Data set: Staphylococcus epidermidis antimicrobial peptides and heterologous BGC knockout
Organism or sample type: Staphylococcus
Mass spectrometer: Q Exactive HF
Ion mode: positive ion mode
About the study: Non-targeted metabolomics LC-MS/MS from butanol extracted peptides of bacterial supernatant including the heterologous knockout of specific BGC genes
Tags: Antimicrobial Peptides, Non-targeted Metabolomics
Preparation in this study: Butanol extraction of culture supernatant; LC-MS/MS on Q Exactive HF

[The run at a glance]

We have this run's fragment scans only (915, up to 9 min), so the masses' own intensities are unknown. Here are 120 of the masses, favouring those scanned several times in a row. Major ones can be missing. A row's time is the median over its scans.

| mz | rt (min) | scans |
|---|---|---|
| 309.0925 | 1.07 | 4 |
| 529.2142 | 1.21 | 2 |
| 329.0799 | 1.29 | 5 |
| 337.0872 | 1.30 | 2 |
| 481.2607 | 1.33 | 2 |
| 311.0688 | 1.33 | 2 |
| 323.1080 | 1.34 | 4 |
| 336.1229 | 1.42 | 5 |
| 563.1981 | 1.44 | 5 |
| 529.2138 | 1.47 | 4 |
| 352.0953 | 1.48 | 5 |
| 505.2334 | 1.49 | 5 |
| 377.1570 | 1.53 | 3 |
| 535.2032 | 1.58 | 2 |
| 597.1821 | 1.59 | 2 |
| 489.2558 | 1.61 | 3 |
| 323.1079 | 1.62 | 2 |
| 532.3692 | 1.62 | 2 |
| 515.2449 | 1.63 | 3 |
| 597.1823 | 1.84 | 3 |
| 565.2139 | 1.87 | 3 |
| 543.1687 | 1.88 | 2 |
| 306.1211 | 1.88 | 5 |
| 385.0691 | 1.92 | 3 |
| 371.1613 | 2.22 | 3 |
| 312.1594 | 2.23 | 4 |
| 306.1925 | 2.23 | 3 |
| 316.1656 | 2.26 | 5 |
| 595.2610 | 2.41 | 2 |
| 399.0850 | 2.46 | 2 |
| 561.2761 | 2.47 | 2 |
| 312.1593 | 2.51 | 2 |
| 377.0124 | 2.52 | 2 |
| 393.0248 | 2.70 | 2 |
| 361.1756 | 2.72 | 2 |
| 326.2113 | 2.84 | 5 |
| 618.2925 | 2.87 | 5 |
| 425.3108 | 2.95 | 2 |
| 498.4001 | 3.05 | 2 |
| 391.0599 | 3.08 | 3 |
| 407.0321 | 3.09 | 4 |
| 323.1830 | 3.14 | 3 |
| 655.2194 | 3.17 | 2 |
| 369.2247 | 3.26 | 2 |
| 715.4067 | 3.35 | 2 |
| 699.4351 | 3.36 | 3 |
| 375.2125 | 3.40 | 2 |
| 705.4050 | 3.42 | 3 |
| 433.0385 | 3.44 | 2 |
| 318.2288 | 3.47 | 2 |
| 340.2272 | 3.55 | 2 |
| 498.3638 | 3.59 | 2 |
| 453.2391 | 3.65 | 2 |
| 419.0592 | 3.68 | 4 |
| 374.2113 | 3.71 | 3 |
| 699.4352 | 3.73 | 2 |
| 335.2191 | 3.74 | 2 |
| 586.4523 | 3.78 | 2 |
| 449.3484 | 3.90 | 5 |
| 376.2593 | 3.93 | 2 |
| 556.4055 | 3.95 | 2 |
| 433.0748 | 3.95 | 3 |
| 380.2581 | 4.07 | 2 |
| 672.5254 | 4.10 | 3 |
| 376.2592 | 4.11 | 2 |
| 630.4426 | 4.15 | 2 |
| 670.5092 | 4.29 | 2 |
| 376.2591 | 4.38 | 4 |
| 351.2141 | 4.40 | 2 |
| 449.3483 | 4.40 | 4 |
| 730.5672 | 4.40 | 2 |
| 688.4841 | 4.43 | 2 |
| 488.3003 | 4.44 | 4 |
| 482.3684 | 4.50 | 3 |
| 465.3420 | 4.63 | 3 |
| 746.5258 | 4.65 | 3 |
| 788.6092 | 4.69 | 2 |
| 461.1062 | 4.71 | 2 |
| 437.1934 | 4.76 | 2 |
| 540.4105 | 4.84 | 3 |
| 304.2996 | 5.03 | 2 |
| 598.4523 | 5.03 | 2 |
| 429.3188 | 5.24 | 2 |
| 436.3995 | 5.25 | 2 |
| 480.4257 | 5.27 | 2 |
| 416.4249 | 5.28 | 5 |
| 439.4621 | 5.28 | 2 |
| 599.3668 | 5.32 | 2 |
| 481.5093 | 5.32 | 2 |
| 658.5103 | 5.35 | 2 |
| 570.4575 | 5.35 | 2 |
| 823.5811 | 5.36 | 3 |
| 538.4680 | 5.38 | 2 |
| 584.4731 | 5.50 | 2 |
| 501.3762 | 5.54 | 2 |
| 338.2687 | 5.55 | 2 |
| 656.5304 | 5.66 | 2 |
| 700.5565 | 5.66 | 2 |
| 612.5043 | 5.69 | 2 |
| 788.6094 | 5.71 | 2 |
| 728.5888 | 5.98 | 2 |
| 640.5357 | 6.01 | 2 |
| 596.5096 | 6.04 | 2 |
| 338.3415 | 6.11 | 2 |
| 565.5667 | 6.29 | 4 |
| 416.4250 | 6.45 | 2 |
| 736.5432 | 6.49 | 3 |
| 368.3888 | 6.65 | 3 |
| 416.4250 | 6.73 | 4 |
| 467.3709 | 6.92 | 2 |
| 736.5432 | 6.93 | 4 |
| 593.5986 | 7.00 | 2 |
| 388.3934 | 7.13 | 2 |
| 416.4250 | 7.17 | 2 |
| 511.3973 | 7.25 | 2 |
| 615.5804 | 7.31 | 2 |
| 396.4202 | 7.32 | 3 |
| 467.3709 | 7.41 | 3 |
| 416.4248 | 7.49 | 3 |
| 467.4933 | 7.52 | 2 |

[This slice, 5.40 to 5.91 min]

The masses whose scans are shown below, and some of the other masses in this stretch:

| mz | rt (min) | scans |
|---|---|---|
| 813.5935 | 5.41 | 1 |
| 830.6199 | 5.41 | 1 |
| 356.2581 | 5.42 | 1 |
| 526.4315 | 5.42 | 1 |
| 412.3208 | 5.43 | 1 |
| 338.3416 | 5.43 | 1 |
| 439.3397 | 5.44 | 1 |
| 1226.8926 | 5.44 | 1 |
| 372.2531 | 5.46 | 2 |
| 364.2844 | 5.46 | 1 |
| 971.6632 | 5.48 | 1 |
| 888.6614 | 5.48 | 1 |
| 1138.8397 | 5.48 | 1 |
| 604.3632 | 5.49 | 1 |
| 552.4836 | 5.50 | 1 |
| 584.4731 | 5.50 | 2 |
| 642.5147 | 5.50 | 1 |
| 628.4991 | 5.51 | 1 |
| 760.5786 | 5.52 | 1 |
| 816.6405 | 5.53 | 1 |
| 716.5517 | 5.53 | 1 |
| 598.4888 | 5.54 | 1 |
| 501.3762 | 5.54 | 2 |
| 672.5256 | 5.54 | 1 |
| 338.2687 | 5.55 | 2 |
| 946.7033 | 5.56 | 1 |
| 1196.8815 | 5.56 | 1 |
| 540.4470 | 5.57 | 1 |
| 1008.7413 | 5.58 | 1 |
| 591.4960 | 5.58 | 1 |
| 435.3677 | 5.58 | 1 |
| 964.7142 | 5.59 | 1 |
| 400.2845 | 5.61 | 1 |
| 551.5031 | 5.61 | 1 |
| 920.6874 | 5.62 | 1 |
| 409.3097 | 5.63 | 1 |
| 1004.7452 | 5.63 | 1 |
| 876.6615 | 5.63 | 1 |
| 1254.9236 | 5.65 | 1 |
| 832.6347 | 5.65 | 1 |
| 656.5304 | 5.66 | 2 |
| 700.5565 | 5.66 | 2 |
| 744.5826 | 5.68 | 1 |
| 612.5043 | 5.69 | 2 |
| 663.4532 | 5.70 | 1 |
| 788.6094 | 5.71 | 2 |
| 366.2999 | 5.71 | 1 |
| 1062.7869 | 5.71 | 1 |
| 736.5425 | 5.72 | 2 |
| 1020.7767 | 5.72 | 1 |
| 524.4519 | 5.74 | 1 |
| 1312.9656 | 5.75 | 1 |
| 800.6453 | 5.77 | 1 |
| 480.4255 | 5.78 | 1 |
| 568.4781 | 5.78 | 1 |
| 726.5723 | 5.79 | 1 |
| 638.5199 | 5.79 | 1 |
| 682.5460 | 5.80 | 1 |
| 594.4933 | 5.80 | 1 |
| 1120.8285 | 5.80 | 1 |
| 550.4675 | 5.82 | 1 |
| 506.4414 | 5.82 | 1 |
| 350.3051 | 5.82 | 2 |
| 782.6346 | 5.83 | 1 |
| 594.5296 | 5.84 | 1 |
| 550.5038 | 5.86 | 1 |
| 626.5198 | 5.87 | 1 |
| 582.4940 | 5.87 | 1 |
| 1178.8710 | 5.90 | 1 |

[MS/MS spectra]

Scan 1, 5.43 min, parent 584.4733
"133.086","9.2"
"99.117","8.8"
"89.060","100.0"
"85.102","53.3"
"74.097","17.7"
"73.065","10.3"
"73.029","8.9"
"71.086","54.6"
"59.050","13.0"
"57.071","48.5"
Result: Likely formula C30H62O9 ([M+NH4]+, ion C30H66NO9+).
Candidates for C30H62O9 [M+NH4]+, with the chance of each: CCCCCCCCCCCCCCOCCOCCOCCOCCOCCOCCOCCOCCO: 0.50; other: 0.50
Fragment ions: 57.071: C4H9+; 59.050: C3H7O+; 71.086: C5H11+; 73.029: C3H5O2+; 73.065: C4H9O+; 85.102: C6H13+; 89.060: C4H9O2+; 99.117: C7H15+; 133.086: C6H13O3+

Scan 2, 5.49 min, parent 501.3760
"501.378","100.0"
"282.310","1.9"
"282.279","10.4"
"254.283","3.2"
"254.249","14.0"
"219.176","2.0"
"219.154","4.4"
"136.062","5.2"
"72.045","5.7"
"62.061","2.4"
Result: Best ion formula, uncertain: C26H54NaO7+. This ion alone may not settle the call.

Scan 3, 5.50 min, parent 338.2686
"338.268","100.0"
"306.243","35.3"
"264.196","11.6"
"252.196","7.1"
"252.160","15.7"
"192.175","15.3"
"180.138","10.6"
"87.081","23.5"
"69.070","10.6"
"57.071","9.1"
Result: Composition C20H36NO3+; not identified further.
Fragment ions: 57.071: C4H9+; 69.070: C5H9+; 87.081: C5H11O+; 180.138: C11H18NO+ (C9H18O2 lost); 192.175: C13H22N+ (C7H14O3 lost); 252.160: C14H22NO3+ (C6H14 lost); 252.196: C15H26NO2+ (C5H10O lost); 264.196: C16H26NO2+ (C4H10O lost); 306.243: C19H32NO2+ (CH4O lost); 338.268: C20H36NO3+ precursor

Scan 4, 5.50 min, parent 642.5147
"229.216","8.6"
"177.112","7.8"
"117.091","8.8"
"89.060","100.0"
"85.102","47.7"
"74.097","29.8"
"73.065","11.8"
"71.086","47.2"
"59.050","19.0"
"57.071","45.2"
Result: Composition C33H72NO10+; not identified further.
Fragment ions: 57.071: C4H9+; 59.050: C3H7O+; 71.086: C5H11+; 73.065: C4H9O+; 85.102: C6H13+; 89.060: C4H9O2+; 117.091: C6H13O2+; 177.112: C8H17O4+; 229.216: C14H29O2+

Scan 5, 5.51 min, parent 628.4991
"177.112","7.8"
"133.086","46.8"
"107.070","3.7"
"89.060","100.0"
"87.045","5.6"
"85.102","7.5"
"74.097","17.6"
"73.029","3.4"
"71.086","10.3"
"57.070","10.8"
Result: [M+NH4]+ of C32H66O10; a weak lead is CCCCCCCCCCCCCCOCCOCCOCCOCCOCCOCCOCCOCCOCCO or something close to it.
Fragment ions: 57.070: C4H9+; 71.086: C5H11+; 85.102: C6H13+; 87.045: C4H7O2+; 89.060: C4H9O2+; 133.086: C6H13O3+; 177.112: C8H17O4+

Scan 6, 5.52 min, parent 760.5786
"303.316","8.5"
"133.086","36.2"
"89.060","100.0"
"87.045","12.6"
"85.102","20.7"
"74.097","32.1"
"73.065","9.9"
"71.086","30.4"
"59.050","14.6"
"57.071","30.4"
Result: Composition C38H82NO13+; not identified further.
Fragment ions: 57.071: C4H9+; 59.050: C3H7O+; 71.086: C5H11+; 73.065: C4H9O+; 85.102: C6H13+; 87.045: C4H7O2+; 89.060: C4H9O2+; 133.086: C6H13O3+

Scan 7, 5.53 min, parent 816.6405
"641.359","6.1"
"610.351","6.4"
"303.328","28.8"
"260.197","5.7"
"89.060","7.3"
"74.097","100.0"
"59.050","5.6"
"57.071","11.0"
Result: Best ion formula, uncertain: C42H90NO13+.
Fragment ions: 57.071: C4H9+; 59.050: C3H7O+; 89.060: C4H9O2+

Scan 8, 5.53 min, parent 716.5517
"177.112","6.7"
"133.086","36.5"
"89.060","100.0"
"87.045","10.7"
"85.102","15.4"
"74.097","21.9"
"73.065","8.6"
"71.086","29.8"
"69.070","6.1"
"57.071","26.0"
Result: Composition C36H78NO12+; not identified further. Likely class: Organooxygen compounds.
Fragment ions: 57.071: C4H9+; 69.070: C5H9+; 71.086: C5H11+; 73.065: C4H9O+; 85.102: C6H13+; 87.045: C4H7O2+; 89.060: C4H9O2+; 133.086: C6H13O3+; 177.112: C8H17O4+

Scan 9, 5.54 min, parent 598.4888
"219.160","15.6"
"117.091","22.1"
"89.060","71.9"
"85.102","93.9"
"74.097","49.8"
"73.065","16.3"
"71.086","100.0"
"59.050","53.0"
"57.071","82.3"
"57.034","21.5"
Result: Composition C31H68NO9+; not identified further.
Fragment ions: 57.034: C3H5O+; 57.071: C4H9+; 59.050: C3H7O+; 71.086: C5H11+; 73.065: C4H9O+; 85.102: C6H13+; 117.091: C6H13O2+; 219.160: C11H23O4+

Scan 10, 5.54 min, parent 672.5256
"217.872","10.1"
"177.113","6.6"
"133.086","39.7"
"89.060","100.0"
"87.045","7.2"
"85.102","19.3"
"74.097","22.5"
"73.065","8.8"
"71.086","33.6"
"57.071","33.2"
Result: Composition C34H74NO11+; not identified further. Likely class: Organooxygen compounds.
Fragment ions: 57.071: C4H9+; 71.086: C5H11+; 73.065: C4H9O+; 85.102: C6H13+; 87.045: C4H7O2+; 89.060: C4H9O2+; 133.086: C6H13O3+; 177.113: C8H17O4+

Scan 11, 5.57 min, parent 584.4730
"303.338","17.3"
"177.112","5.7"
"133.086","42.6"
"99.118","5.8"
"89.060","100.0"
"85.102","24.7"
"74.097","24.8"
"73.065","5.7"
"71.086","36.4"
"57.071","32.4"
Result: Composition C30H66NO9+; not identified further.
Fragment ions: 57.071: C4H9+; 71.086: C5H11+; 73.065: C4H9O+; 85.102: C6H13+; 89.060: C4H9O2+; 99.118: C7H15+; 133.086: C6H13O3+; 177.112: C8H17O4+

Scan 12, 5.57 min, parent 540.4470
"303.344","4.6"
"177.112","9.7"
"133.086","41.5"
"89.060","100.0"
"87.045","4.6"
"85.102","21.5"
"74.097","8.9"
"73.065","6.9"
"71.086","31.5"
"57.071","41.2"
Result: Likely formula C28H58O8 ([M+NH4]+, ion C28H62NO8+).
Candidates for C28H58O8 [M+NH4]+, with the chance of each: CCCCCCCCCCCCCCOCCOCCOCCOCCOCCOCCOCCO: 0.48; other: 0.52
Fragment ions: 57.071: C4H9+; 71.086: C5H11+; 73.065: C4H9O+; 85.102: C6H13+; 87.045: C4H7O2+

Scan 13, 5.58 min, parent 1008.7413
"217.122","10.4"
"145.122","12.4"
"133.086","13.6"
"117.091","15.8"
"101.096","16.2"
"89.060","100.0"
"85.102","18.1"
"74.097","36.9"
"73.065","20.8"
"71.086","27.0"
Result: Best ion formula, uncertain: C50H106NO18+.
Fragment ions: 71.086: C5H11+; 73.065: C4H9O+; 85.102: C6H13+; 89.060: C4H9O2+; 101.096: C6H13O+; 117.091: C6H13O2+; 133.086: C6H13O3+; 145.122: C8H17O2+; 217.122: C14H17O2+

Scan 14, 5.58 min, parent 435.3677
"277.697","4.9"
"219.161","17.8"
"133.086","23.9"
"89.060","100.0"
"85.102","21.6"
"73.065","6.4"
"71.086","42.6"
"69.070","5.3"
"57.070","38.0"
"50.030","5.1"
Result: [M+H]+ of C24H50O6; a weak lead is CCCCCCCCCCCCCCOCCOCCOCCOCCOCCO or something close to it. Likely class: Organooxygen compounds.
Fragment ions: 57.070: C4H9+; 69.070: C5H9+; 71.086: C5H11+; 73.065: C4H9O+; 85.102: C6H13+

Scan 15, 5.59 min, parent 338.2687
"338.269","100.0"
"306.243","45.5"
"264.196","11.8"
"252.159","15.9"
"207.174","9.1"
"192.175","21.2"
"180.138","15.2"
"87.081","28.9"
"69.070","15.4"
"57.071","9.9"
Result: Composition C20H36NO3+; not identified further.
Fragment ions: 57.071: C4H9+; 69.070: C5H9+; 87.081: C5H11O+; 180.138: C11H18NO+ (C9H18O2 lost); 192.175: C13H22N+ (C7H14O3 lost); 207.174: C14H23O+ (C6H13NO2 lost); 252.159: C14H22NO3+ (C6H14 lost); 264.196: C16H26NO2+ (C4H10O lost); 306.243: C19H32NO2+ (CH4O lost); 338.269: C20H36NO3+ precursor

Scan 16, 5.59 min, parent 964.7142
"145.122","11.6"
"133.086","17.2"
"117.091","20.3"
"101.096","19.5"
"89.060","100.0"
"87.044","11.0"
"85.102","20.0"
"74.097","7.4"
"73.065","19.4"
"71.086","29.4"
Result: Likely formula C48H98O17 ([M+NH4]+, ion C48H102NO17+).
Fragment ions: 71.086: C5H11+; 73.065: C4H9O+; 85.102: C6H13+; 87.044: C4H7O2+; 89.060: C4H9O2+; 101.096: C6H13O+; 117.091: C6H13O2+; 133.086: C6H13O3+; 145.122: C8H17O2+

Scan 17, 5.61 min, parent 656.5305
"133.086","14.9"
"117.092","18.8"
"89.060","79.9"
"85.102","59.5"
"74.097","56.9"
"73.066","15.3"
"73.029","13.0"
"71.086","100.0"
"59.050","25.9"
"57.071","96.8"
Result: Composition C34H74NO10+; not identified further.
Fragment ions: 57.071: C4H9+; 59.050: C3H7O+; 71.086: C5H11+; 73.029: C3H5O2+; 73.066: C4H9O+; 85.102: C6H13+; 117.092: C6H13O2+

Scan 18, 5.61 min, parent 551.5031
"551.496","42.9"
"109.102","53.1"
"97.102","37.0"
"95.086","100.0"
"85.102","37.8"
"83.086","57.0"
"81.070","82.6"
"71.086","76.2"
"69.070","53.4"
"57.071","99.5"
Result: Best ion formula, uncertain: C35H67O4+.
Fragment ions: 57.071: C4H9+; 69.070: C5H9+; 71.086: C5H11+; 81.070: C6H9+; 83.086: C6H11+; 85.102: C6H13+; 95.086: C7H11+; 97.102: C7H13+; 109.102: C8H13+

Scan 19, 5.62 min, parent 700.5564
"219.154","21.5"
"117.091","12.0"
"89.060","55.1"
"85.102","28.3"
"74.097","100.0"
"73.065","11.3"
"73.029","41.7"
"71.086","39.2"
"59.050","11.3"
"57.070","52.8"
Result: Composition C36H78NO11+; not identified further.
Fragment ions: 57.070: C4H9+; 59.050: C3H7O+; 71.086: C5H11+; 73.029: C3H5O2+; 73.065: C4H9O+; 85.102: C6H13+; 89.060: C4H9O2+; 117.091: C6H13O2+

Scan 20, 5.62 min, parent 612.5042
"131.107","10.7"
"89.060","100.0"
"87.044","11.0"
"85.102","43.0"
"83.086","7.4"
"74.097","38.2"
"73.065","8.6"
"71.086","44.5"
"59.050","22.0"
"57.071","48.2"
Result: Composition C32H70NO9+; not identified further.
Fragment ions: 57.071: C4H9+; 59.050: C3H7O+; 71.086: C5H11+; 73.065: C4H9O+; 83.086: C6H11+; 85.102: C6H13+; 87.044: C4H7O2+; 131.107: C7H15O2+

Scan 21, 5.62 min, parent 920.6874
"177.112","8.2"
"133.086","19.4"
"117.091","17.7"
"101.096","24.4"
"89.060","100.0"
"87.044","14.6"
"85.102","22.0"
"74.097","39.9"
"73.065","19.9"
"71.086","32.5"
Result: Composition C46H98NO16+; not identified further.
Fragment ions: 71.086: C5H11+; 73.065: C4H9O+; 85.102: C6H13+; 87.044: C4H7O2+; 89.060: C4H9O2+; 101.096: C6H13O+; 117.091: C6H13O2+; 133.086: C6H13O3+; 177.112: C8H17O4+

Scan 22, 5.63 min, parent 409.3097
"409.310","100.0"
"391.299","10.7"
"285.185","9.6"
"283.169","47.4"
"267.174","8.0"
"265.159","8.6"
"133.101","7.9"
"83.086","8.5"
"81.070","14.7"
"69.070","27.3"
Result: Composition C28H41O2+; not identified further.
Fragment ions: 69.070: C5H9+; 81.070: C6H9+; 83.086: C6H11+; 133.101: C10H13+; 265.159: C19H21O+ (C9H20O lost); 267.174: C19H23O+ (C9H18O lost); 283.169: C19H23O2+ (C9H18 lost); 285.185: C19H25O2+ (C9H16 lost); 391.299: C28H39O+ (H2O lost); 409.310: C28H41O2+ precursor

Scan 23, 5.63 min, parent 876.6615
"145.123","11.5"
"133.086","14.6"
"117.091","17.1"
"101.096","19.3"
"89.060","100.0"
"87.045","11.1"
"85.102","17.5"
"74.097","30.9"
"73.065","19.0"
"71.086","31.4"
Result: Composition C44H94NO15+; not identified further. Likely class: Organooxygen compounds.
Fragment ions: 71.086: C5H11+; 73.065: C4H9O+; 85.102: C6H13+; 87.045: C4H7O2+; 89.060: C4H9O2+; 101.096: C6H13O+; 117.091: C6H13O2+; 133.086: C6H13O3+; 145.123: C8H17O2+

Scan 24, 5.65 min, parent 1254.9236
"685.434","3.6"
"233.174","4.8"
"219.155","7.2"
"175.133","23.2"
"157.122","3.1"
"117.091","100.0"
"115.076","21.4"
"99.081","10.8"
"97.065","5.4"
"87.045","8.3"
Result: [M+NH4]+ of C63H128O22, probably CC(O)COC(C)COC(C)COC(C)COC(C)COC(C)COC(C)COC(C)COC(C)COC(C)COC(C)COC(C)COC(C)COC(C)COC(C)COC(C)COC(C)COC(C)COC(C)COC(C)COC(C)CO.
Candidates for C63H128O22 [M+NH4]+, with the chance of each: CC(O)COC(C)COC(C)COC(C)COC(C)COC(C)COC(C)COC(C)COC(C)COC(C)COC(C)COC(C)COC(C)COC(C)COC(C)COC(C)COC(C)COC(C)COC(C)COC(C)COC(C)CO: 0.77; other: 0.23
Fragment ions: 87.045: C4H7O2+; 97.065: C6H9O+; 99.081: C6H11O+; 115.076: C6H11O2+; 117.091: C6H13O2+; 175.133: C9H19O3+; 233.174: C12H25O4+

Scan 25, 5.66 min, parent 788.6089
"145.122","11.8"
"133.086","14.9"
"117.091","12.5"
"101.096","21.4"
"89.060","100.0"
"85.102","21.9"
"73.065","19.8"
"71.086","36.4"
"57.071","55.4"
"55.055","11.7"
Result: Likely formula C40H82O13 ([M+NH4]+, ion C40H86NO13+).
Candidates for C40H82O13 [M+NH4]+, with the chance of each: CCCCCCCCCCCCOCC(C)OCC(C)OCC(C)OCC(C)OCCOCCOCCOCCOCCOCCOCCOCCO (in silico): 0.17; CCCCCCCCCCCCCCCCOCCOCCOCCOCCOCCOCCOCCOCCOCCOCCOCCOCCO: 0.03; other: 0.80
Fragment ions: 55.055: C4H7+; 57.071: C4H9+; 71.086: C5H11+; 73.065: C4H9O+; 85.102: C6H13+; 89.060: C4H9O2+; 101.096: C6H13O+; 117.091: C6H13O2+; 133.086: C6H13O3+; 145.122: C8H17O2+

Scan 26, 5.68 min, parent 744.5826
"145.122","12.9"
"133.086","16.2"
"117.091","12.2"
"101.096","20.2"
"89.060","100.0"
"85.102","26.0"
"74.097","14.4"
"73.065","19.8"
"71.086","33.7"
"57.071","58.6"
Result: Likely formula C38H78O12 ([M+NH4]+, ion C38H82NO12+).
Candidates for C38H78O12 [M+NH4]+, with the chance of each: CCCCCCCCCCCCOCCOCCOCCOCCOCCOCCOCCOCCOCCOCCOCCOCCCC: 0.48; CCCCCCCCCCCCCCCCOCCOCCOCCOCCOCCOCCOCCOCCOCCOCCOCCO: 0.14; other: 0.38
Fragment ions: 57.071: C4H9+; 71.086: C5H11+; 73.065: C4H9O+; 85.102: C6H13+; 89.060: C4H9O2+; 101.096: C6H13O+; 117.091: C6H13O2+; 133.086: C6H13O3+; 145.122: C8H17O2+

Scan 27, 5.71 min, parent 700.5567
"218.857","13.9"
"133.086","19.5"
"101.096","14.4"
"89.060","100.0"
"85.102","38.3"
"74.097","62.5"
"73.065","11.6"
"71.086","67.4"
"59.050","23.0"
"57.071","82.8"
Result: Composition C36H78NO11+; not identified further.
Fragment ions: 57.071: C4H9+; 59.050: C3H7O+; 71.086: C5H11+; 73.065: C4H9O+; 85.102: C6H13+; 89.060: C4H9O2+; 101.096: C6H13O+; 133.086: C6H13O3+

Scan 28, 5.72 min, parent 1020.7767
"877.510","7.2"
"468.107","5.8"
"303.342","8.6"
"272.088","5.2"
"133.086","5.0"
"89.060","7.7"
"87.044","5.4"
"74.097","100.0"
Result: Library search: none. Formula: undetermined. Small ions: 89.060 C4H9O2+, 87.044 C4H7O2+, 74.097 C4H12N+.

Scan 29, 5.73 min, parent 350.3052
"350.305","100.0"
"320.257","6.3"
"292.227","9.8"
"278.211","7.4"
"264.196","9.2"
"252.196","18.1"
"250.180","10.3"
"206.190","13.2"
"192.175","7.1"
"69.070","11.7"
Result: Likely formula C22H39NO2 ([M+H]+, ion C22H40NO2+).
Fragment ions: 69.070: C5H9+; 192.175: C13H22N+ (C9H18O2 lost); 206.190: C14H24N+ (C8H16O2 lost); 250.180: C15H24NO2+ (C7H16 lost); 252.196: C15H26NO2+ (C7H14 lost); 264.196: C16H26NO2+ (C6H14 lost); 278.211: C17H28NO2+ (C5H12 lost); 292.227: C18H30NO2+ (C4H10 lost); 350.305: C22H40NO2+ precursor

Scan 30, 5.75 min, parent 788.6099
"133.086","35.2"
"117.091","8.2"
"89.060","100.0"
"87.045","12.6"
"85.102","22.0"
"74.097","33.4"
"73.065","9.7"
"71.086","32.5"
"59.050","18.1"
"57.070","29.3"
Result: Composition C40H86NO13+; not identified further.
Fragment ions: 57.070: C4H9+; 59.050: C3H7O+; 71.086: C5H11+; 73.065: C4H9O+; 85.102: C6H13+; 87.045: C4H7O2+; 89.060: C4H9O2+; 117.091: C6H13O2+; 133.086: C6H13O3+

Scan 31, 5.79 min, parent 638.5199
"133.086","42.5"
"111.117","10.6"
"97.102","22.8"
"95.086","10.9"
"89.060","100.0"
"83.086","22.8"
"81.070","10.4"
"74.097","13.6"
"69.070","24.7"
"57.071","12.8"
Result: [M+NH4]+ of C34H68O9; a weak lead is CCCCCCCCC=CCCCCCCCCOCCOCCOCCOCCOCCOCCOCCOCCO or something close to it.
Fragment ions: 57.071: C4H9+; 69.070: C5H9+; 81.070: C6H9+; 83.086: C6H11+; 95.086: C7H11+; 97.102: C7H13+; 111.117: C8H15+

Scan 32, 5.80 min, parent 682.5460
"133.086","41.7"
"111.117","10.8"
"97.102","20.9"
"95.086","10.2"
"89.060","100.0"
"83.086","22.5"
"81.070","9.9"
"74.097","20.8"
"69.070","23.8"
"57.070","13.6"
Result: Composition C36H76NO10+; not identified further. Likely class: Organooxygen compounds.
Fragment ions: 57.070: C4H9+; 69.070: C5H9+; 81.070: C6H9+; 83.086: C6H11+; 95.086: C7H11+; 97.102: C7H13+; 111.117: C8H15+

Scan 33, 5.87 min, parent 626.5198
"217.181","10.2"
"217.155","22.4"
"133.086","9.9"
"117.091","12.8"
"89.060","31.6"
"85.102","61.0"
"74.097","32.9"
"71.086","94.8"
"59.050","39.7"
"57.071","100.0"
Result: Composition C33H72NO9+; not identified further.
Fragment ions: 57.071: C4H9+; 59.050: C3H7O+; 71.086: C5H11+; 85.102: C6H13+; 117.091: C6H13O2+; 217.181: C12H25O3+

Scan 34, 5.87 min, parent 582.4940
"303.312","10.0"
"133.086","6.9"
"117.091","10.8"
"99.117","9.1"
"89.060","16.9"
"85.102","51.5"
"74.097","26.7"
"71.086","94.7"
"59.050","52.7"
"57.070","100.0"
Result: Composition C31H68NO8+; not identified further.
Fragment ions: 57.070: C4H9+; 59.050: C3H7O+; 71.086: C5H11+; 85.102: C6H13+; 99.117: C7H15+; 117.091: C6H13O2+

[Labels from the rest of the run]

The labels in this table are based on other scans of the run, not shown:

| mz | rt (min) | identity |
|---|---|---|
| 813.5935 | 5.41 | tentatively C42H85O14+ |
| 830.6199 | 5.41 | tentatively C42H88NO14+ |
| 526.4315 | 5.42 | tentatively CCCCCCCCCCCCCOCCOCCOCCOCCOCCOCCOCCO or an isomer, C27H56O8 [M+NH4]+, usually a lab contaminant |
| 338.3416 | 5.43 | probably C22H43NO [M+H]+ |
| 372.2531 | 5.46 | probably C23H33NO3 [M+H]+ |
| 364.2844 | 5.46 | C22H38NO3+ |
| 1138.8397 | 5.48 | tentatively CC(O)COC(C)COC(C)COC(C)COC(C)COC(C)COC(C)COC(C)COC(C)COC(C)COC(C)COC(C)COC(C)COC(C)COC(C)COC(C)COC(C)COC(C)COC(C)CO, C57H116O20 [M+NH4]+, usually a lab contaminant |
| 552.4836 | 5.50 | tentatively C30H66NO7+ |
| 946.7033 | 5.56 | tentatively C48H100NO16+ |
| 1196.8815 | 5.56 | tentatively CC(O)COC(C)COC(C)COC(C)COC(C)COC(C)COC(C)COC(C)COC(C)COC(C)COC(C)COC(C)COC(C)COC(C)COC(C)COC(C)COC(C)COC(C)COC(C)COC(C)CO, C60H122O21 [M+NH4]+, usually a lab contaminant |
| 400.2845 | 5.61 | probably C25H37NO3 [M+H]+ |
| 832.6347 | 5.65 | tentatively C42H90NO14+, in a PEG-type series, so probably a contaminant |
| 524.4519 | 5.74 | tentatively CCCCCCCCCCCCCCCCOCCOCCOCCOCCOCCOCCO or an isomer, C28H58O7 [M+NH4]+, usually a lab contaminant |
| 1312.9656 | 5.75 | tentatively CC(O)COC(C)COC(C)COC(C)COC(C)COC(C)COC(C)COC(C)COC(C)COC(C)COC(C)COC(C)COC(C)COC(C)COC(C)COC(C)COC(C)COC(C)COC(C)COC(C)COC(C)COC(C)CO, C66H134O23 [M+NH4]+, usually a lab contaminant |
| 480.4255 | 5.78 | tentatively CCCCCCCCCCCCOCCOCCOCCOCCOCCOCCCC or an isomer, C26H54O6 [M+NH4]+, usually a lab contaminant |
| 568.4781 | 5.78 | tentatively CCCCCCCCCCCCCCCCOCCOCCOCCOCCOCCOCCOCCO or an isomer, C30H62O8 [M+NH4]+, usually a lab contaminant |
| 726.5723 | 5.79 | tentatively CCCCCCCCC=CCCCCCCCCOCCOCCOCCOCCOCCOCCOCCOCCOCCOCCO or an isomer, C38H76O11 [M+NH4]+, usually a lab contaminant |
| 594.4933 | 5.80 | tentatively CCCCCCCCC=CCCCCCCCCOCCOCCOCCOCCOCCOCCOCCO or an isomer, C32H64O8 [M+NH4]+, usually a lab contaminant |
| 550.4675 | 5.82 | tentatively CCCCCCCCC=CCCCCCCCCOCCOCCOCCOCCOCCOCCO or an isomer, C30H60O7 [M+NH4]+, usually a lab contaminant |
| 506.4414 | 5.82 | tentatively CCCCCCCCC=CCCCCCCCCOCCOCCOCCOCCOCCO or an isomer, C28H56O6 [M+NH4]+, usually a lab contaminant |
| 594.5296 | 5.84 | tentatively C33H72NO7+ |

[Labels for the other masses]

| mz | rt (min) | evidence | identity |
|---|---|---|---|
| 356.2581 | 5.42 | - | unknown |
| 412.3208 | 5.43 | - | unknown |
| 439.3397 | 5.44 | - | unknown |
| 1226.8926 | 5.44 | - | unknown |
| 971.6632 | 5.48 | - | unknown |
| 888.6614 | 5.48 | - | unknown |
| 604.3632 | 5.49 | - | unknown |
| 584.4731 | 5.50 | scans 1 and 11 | probably C30H62O9 [M+NH4]+, in a PEG-type series, so probably a contaminant |
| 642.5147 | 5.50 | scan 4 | C33H72NO10+ |
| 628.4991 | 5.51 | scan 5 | tentatively CCCCCCCCCCCCCCOCCOCCOCCOCCOCCOCCOCCOCCOCCO or an isomer, C32H66O10 [M+NH4]+, usually a lab contaminant |
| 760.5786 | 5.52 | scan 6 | C38H82NO13+, in a PEG-type series, so probably a contaminant |
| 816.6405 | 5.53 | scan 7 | tentatively C42H90NO13+ |
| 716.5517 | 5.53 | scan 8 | C36H78NO12+, in a PEG-type series, so probably a contaminant |
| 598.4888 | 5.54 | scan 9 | C31H68NO9+ |
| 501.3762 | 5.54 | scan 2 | tentatively C26H54NaO7+ |
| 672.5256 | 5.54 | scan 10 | C34H74NO11+, in a PEG-type series, so probably a contaminant |
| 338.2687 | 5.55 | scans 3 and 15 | C20H36NO3+ |
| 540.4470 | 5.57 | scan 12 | probably C28H58O8 [M+NH4]+, in a PEG-type series, so probably a contaminant |
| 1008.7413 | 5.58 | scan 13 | tentatively C50H106NO18+, in a PEG-type series, so probably a contaminant |
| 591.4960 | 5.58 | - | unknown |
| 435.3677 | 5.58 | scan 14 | tentatively CCCCCCCCCCCCCCOCCOCCOCCOCCOCCO or an isomer, C24H50O6 [M+H]+, usually a lab contaminant |
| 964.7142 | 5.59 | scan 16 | probably C48H98O17 [M+NH4]+, in a PEG-type series, so probably a contaminant |
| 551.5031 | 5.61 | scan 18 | tentatively C35H67O4+ |
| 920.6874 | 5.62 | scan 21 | C46H98NO16+, in a PEG-type series, so probably a contaminant |
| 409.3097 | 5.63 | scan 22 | C28H41O2+ |
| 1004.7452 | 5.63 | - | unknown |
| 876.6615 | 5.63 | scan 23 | C44H94NO15+, in a PEG-type series, so probably a contaminant |
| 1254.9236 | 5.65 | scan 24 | likely CC(O)COC(C)COC(C)COC(C)COC(C)COC(C)COC(C)COC(C)COC(C)COC(C)COC(C)COC(C)COC(C)COC(C)COC(C)COC(C)COC(C)COC(C)COC(C)COC(C)COC(C)CO, C63H128O22 [M+NH4]+, usually a lab contaminant |
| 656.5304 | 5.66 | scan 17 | C34H74NO10+, in a PEG-type series, so probably a contaminant |
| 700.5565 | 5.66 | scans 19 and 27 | C36H78NO11+, in a PEG-type series, so probably a contaminant |
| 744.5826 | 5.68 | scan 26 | probably C38H78O12 [M+NH4]+, in a PEG-type series, so probably a contaminant |
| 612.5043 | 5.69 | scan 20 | C32H70NO9+, in a PEG-type series, so probably a contaminant |
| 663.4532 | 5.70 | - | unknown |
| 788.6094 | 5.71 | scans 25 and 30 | probably C40H82O13 [M+NH4]+, in a PEG-type series, so probably a contaminant |
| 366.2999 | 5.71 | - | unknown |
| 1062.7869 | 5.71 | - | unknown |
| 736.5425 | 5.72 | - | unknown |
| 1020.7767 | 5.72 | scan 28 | unknown |
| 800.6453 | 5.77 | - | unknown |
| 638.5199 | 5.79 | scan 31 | tentatively CCCCCCCCC=CCCCCCCCCOCCOCCOCCOCCOCCOCCOCCOCCO or an isomer, C34H68O9 [M+NH4]+, usually a lab contaminant |
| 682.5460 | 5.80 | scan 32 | C36H76NO10+, in a PEG-type series, so probably a contaminant |
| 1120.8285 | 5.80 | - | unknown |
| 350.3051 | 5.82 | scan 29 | probably C22H39NO2 [M+H]+ |
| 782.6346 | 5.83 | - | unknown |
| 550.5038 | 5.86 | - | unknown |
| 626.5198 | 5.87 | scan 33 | C33H72NO9+ |
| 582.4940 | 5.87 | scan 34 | C31H68NO8+ |
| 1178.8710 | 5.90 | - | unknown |